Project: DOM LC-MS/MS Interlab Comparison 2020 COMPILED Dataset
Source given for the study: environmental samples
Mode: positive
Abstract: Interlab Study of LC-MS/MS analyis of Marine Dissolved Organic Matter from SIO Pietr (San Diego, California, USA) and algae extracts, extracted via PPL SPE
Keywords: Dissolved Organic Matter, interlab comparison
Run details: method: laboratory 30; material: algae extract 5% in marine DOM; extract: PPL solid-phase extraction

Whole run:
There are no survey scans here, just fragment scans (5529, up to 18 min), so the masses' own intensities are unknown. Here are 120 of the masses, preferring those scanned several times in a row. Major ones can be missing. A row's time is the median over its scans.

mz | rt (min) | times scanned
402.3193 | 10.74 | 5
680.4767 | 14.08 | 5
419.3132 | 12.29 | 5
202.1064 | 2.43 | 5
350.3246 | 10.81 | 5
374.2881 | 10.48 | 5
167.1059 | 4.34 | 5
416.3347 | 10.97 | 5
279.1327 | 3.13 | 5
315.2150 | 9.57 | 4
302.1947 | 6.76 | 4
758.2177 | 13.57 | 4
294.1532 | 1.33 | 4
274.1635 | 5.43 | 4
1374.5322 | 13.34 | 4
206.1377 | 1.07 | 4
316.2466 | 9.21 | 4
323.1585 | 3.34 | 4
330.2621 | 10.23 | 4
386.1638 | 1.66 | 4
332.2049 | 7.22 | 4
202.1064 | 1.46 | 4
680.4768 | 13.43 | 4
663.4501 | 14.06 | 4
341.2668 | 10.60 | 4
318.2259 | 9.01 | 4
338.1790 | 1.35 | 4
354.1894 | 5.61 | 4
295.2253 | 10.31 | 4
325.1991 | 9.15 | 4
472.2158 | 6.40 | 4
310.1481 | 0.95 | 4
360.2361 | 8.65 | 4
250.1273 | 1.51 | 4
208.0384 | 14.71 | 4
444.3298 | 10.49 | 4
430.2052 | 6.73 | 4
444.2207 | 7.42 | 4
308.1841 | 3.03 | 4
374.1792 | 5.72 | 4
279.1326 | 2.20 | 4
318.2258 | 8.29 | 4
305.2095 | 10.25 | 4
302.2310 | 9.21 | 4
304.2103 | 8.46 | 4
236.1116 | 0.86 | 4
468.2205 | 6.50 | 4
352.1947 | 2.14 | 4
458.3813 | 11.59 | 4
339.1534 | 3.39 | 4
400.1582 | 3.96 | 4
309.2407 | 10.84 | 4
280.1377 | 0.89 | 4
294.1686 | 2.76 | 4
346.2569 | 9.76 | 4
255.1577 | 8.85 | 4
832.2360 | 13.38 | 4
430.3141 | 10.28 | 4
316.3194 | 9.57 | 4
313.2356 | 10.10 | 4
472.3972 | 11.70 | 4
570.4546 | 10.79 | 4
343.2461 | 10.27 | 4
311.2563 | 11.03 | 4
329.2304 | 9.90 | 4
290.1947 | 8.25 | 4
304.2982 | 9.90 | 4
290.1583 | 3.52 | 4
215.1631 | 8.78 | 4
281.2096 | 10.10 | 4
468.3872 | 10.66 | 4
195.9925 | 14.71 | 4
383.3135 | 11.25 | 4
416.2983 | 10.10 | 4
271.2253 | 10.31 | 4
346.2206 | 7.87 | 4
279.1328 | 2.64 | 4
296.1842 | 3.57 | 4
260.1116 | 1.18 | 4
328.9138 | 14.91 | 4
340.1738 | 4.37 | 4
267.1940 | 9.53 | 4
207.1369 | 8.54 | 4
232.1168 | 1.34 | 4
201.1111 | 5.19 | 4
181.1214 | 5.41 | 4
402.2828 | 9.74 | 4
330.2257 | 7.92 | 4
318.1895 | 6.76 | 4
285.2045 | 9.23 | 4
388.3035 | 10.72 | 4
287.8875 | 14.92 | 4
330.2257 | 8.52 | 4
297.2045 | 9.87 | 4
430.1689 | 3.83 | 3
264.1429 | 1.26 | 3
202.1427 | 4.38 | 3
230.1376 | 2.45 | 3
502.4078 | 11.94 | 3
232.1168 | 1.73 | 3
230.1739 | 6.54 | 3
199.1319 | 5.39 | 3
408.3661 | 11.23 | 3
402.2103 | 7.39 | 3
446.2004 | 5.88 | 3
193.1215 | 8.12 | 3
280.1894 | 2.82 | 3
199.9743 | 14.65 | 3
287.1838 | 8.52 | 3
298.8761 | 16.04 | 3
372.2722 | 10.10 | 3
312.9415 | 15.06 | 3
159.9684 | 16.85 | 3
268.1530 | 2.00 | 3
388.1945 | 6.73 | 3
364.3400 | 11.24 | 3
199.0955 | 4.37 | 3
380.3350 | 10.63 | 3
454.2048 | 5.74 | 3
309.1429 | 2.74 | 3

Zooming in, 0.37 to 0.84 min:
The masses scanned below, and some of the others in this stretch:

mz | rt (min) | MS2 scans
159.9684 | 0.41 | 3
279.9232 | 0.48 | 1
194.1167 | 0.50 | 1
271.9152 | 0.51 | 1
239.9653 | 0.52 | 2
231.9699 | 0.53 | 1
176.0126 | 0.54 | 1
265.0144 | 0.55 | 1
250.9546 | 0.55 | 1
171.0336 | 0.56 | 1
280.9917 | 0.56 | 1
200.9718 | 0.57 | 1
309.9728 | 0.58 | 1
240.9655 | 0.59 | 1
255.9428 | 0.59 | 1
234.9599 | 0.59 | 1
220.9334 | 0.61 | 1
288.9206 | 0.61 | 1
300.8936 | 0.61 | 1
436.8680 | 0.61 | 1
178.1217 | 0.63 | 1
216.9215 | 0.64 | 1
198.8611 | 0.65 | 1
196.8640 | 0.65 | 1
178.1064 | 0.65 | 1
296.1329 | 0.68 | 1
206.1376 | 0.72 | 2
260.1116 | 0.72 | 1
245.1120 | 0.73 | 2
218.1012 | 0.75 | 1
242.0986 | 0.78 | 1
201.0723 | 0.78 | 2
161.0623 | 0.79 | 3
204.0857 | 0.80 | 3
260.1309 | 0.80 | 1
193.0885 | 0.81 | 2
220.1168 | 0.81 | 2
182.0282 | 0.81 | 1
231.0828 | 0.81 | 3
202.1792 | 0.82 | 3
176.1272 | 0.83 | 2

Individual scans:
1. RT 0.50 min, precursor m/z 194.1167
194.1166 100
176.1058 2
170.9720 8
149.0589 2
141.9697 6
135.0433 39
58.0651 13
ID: Likely formula C11H16NO2 ([M]+, ion C11H16NO2+).
Annotated peaks: 58.0651 C3H8N+ | 135.0433 C8H7O2+ | 149.0589 C9H9O2+ | 176.1058 C11H14NO+ | 194.1166 C11H16NO2+ (precursor)
Chance of each structure for C11H16NO2 [M]+: 51% (4-carboxyphenyl)methyl-trimethylazanium, C[N+](C)(C)Cc1ccc(C(=O)O)cc1 | 6% (3-carboxyphenyl)methyl-trimethylazanium, C[N+](C)(C)Cc1cccc(C(=O)O)c1 | 43% none of these

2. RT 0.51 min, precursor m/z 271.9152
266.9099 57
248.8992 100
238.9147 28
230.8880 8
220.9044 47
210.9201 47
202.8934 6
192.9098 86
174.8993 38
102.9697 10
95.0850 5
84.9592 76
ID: Likely inorganic or metal-containing ion.

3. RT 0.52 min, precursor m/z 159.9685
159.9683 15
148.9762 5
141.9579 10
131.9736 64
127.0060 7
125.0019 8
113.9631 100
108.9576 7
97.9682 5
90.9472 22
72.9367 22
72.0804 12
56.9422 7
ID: Likely inorganic or metal-containing ion.

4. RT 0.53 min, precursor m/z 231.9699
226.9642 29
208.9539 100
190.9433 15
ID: Likely inorganic or metal-containing ion.

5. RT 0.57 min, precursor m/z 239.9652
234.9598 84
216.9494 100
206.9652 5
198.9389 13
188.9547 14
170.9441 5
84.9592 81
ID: Likely inorganic or metal-containing ion.

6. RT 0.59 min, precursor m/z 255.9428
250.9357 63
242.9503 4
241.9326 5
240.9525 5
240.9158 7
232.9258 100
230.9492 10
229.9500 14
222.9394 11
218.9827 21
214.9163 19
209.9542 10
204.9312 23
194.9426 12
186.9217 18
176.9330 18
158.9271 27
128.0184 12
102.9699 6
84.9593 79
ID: Likely inorganic or metal-containing ion.

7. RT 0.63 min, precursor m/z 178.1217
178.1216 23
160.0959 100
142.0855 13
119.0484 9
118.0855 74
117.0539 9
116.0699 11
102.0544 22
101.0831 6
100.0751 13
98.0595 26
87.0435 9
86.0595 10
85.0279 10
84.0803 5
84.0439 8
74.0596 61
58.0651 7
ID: Likely formula C11H15NO ([M+H]+, ion C11H16NO+).

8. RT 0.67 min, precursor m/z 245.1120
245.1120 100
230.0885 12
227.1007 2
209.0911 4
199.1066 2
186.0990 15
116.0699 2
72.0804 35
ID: Likely palythine, COC1C(=N)CC(O)(CO)CC1=NCC(=O)O (C10H16N2O5, [M+H]+).
Annotated peaks: 72.0804 C4H10N+ | 116.0699 C5H10NO2+ | 199.1066 C9H15N2O3+ | 209.0911 C10H13N2O3+ | 227.1007 C10H15N2O4+ | 230.0885 C9H14N2O5+• | 245.1120 C10H17N2O5+ (precursor)
Chance of each structure for C10H16N2O5 [M+H]+: 84% palythine, COC1C(=N)CC(O)(CO)CC1=NCC(=O)O | 16% none of these

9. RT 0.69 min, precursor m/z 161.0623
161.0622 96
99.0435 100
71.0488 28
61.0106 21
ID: Ion formula probably C7H13O2S+.
Annotated peaks: 61.0106 C2H5S+ | 71.0488 C4H7O+ | 99.0435 C5H7O2+ | 161.0622 C7H13O2S+ (precursor)
Chance of each structure for C7H13O2S [M]+: 10% [(E)-4-methoxy-4-oxobut-2-enyl]-dimethylsulfanium, COC(=O)C=CC[S+](C)C | 5% C=C(C[S+](C)C)C(=O)OC (in silico) | 4% CC(=O)C(=O)CC[S+](C)C (in silico) | 81% none of these

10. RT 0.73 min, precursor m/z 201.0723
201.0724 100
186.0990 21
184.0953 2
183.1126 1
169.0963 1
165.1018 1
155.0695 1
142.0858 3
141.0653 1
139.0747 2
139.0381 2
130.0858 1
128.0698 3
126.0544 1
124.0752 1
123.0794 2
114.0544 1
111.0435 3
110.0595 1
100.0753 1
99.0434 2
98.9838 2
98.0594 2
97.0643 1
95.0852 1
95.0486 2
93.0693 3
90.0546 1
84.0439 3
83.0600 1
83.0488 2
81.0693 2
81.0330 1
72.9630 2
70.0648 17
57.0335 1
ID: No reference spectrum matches. Formula: undetermined. Fragments with one fitting formula: 141.0653 C6H9N2O2+, 128.0698 C6H10NO2+, 126.0544 C6H8NO2+, 124.0752 C7H10NO+, 110.0595 C6H8NO+, 98.0594 C5H8NO+, 84.0439 C4H6NO+, 57.0335 C3H5O+.

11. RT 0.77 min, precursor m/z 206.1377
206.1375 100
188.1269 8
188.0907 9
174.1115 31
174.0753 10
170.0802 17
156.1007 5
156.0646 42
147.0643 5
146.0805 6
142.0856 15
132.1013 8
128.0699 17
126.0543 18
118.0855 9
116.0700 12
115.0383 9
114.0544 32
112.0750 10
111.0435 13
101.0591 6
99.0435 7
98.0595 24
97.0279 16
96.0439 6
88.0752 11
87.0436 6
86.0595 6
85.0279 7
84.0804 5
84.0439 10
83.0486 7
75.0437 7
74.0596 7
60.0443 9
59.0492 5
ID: Likely formula C9H19NO4 ([M+H]+, ion C9H20NO4+).
Annotated peaks: 59.0492 C3H7O+ | 60.0443 C2H6NO+ | 74.0596 C3H8NO+ | 75.0437 C3H7O2+ | 83.0486 C5H7O+ | 84.0439 C4H6NO+ | 84.0804 C5H10N+ | 85.0279 C4H5O2+ | 86.0595 C4H8NO+ | 87.0436 C4H7O2+ | 88.0752 C4H10NO+ | 96.0439 C5H6NO+ | 97.0279 C5H5O2+ | 98.0595 C5H8NO+ | 99.0435 C5H7O2+ | 101.0591 C5H9O2+ | 111.0435 C6H7O2+ | 112.0750 C6H10NO+ | 116.0700 C5H10NO2+ | 118.0855 C5H12NO2+ | 126.0543 C6H8NO2+ | 128.0699 C6H10NO2+ | 132.1013 C6H14NO2+ | 142.0856 C7H12NO2+ | 146.0805 C6H12NO3+ | 147.0643 C6H11O4+ | 156.1007 C8H14NO2+ | 174.1115 C8H16NO3+ | 188.1269 C9H18NO3+ | 206.1375 C9H20NO4+ (precursor)

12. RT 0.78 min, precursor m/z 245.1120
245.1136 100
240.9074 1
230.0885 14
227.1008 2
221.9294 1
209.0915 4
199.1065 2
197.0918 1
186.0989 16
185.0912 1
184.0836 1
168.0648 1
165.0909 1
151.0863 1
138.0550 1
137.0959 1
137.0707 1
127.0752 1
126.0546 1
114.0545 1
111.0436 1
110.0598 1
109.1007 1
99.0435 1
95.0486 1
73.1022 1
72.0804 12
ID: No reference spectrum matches. Formula: undetermined. Precursor loses 2 H2O to 209.0915, CH2O2 to 199.1065. Fragments with one fitting formula: 168.0648 C8H10NO3+, 126.0546 C6H8NO2+, 110.0598 C6H8NO+, 99.0435 C5H7O2+, 95.0486 C6H7O+, 72.0804 C4H10N+.

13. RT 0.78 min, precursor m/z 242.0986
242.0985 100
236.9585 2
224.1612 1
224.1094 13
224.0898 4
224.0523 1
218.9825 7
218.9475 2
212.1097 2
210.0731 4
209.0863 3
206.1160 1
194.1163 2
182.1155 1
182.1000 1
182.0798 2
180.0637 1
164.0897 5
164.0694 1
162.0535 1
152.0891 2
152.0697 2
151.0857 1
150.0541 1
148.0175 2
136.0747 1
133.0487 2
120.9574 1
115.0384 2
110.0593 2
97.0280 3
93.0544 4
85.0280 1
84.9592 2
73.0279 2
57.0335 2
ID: Ion formula C9H17NNaO5+; adduct and structure open. This ion alone may not settle the call.

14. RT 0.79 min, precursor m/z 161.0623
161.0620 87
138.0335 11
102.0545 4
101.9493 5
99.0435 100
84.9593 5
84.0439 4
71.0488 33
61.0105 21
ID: Ion formula probably C7H13O2S+. A better scan would help confirm this.
Annotated peaks: 61.0105 C2H5S+ | 71.0488 C4H7O+ | 99.0435 C5H7O2+ | 161.0620 C7H13O2S+ (precursor)

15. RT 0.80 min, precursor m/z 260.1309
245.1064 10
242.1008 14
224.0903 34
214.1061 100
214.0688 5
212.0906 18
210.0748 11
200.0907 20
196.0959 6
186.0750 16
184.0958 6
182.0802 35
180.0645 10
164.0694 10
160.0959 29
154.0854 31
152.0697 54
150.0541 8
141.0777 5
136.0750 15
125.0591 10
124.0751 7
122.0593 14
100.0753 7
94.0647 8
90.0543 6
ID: Likely formula C11H18N2O5 ([M+H]+, ion C11H19N2O5+). The selected precursor is its M+1 isotope peak.

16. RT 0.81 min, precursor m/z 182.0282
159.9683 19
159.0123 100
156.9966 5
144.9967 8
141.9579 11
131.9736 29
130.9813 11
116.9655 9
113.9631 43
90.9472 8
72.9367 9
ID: Likely inorganic or metal-containing ion. A better scan would help confirm this.

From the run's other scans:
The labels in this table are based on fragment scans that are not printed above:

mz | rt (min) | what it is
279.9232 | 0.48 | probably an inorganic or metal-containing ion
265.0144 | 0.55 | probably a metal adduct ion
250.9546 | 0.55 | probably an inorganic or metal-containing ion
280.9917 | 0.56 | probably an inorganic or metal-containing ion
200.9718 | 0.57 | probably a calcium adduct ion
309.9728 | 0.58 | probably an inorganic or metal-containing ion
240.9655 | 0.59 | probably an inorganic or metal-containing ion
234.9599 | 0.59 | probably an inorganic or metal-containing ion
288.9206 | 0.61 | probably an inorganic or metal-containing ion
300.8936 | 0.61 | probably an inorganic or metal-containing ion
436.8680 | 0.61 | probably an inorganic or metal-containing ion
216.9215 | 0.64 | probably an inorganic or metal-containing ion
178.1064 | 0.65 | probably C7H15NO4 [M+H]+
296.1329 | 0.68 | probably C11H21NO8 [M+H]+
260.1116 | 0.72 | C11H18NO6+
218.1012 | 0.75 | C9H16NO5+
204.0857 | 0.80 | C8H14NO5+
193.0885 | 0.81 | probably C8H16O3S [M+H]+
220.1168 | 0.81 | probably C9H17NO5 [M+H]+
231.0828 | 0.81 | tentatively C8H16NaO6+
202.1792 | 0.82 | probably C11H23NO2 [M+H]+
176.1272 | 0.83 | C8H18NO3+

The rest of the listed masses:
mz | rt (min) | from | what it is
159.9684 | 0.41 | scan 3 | probably an inorganic or metal-containing ion
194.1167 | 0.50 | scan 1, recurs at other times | probably C11H16NO2 [M]+ (perhaps background, or a peak's tail)
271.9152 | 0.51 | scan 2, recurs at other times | probably an inorganic or metal-containing ion (perhaps background, or a peak's tail)
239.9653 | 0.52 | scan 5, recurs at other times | probably an inorganic or metal-containing ion (perhaps background, or a peak's tail)
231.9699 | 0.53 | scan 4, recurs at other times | probably an inorganic or metal-containing ion (perhaps background, or a peak's tail)
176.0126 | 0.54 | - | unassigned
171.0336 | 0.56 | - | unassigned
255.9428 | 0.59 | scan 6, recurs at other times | probably an inorganic or metal-containing ion (perhaps background, or a peak's tail)
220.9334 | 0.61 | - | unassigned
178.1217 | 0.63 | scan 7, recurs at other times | probably C11H15NO [M+H]+ (perhaps background, or a peak's tail)
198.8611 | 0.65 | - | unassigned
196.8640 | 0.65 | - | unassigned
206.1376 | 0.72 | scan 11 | probably C9H19NO4 [M+H]+
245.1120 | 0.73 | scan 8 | likely palythine, C10H16N2O5 [M+H]+
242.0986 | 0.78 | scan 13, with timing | probably [M+Na]+ of the molecule that gives 220.1168 (C9H17NO5)
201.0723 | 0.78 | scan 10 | unassigned
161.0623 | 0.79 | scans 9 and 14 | tentatively C7H13O2S+
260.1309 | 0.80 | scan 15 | perhaps an isotope peak of C11H19N2O5+
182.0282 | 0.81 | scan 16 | probably an inorganic or metal-containing ion

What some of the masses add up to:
- At 0.81 min, 2 masses probably come from one molecule, C9H17NO5: 220.1168 [M+H]+ and 242.0986 [M+Na]+.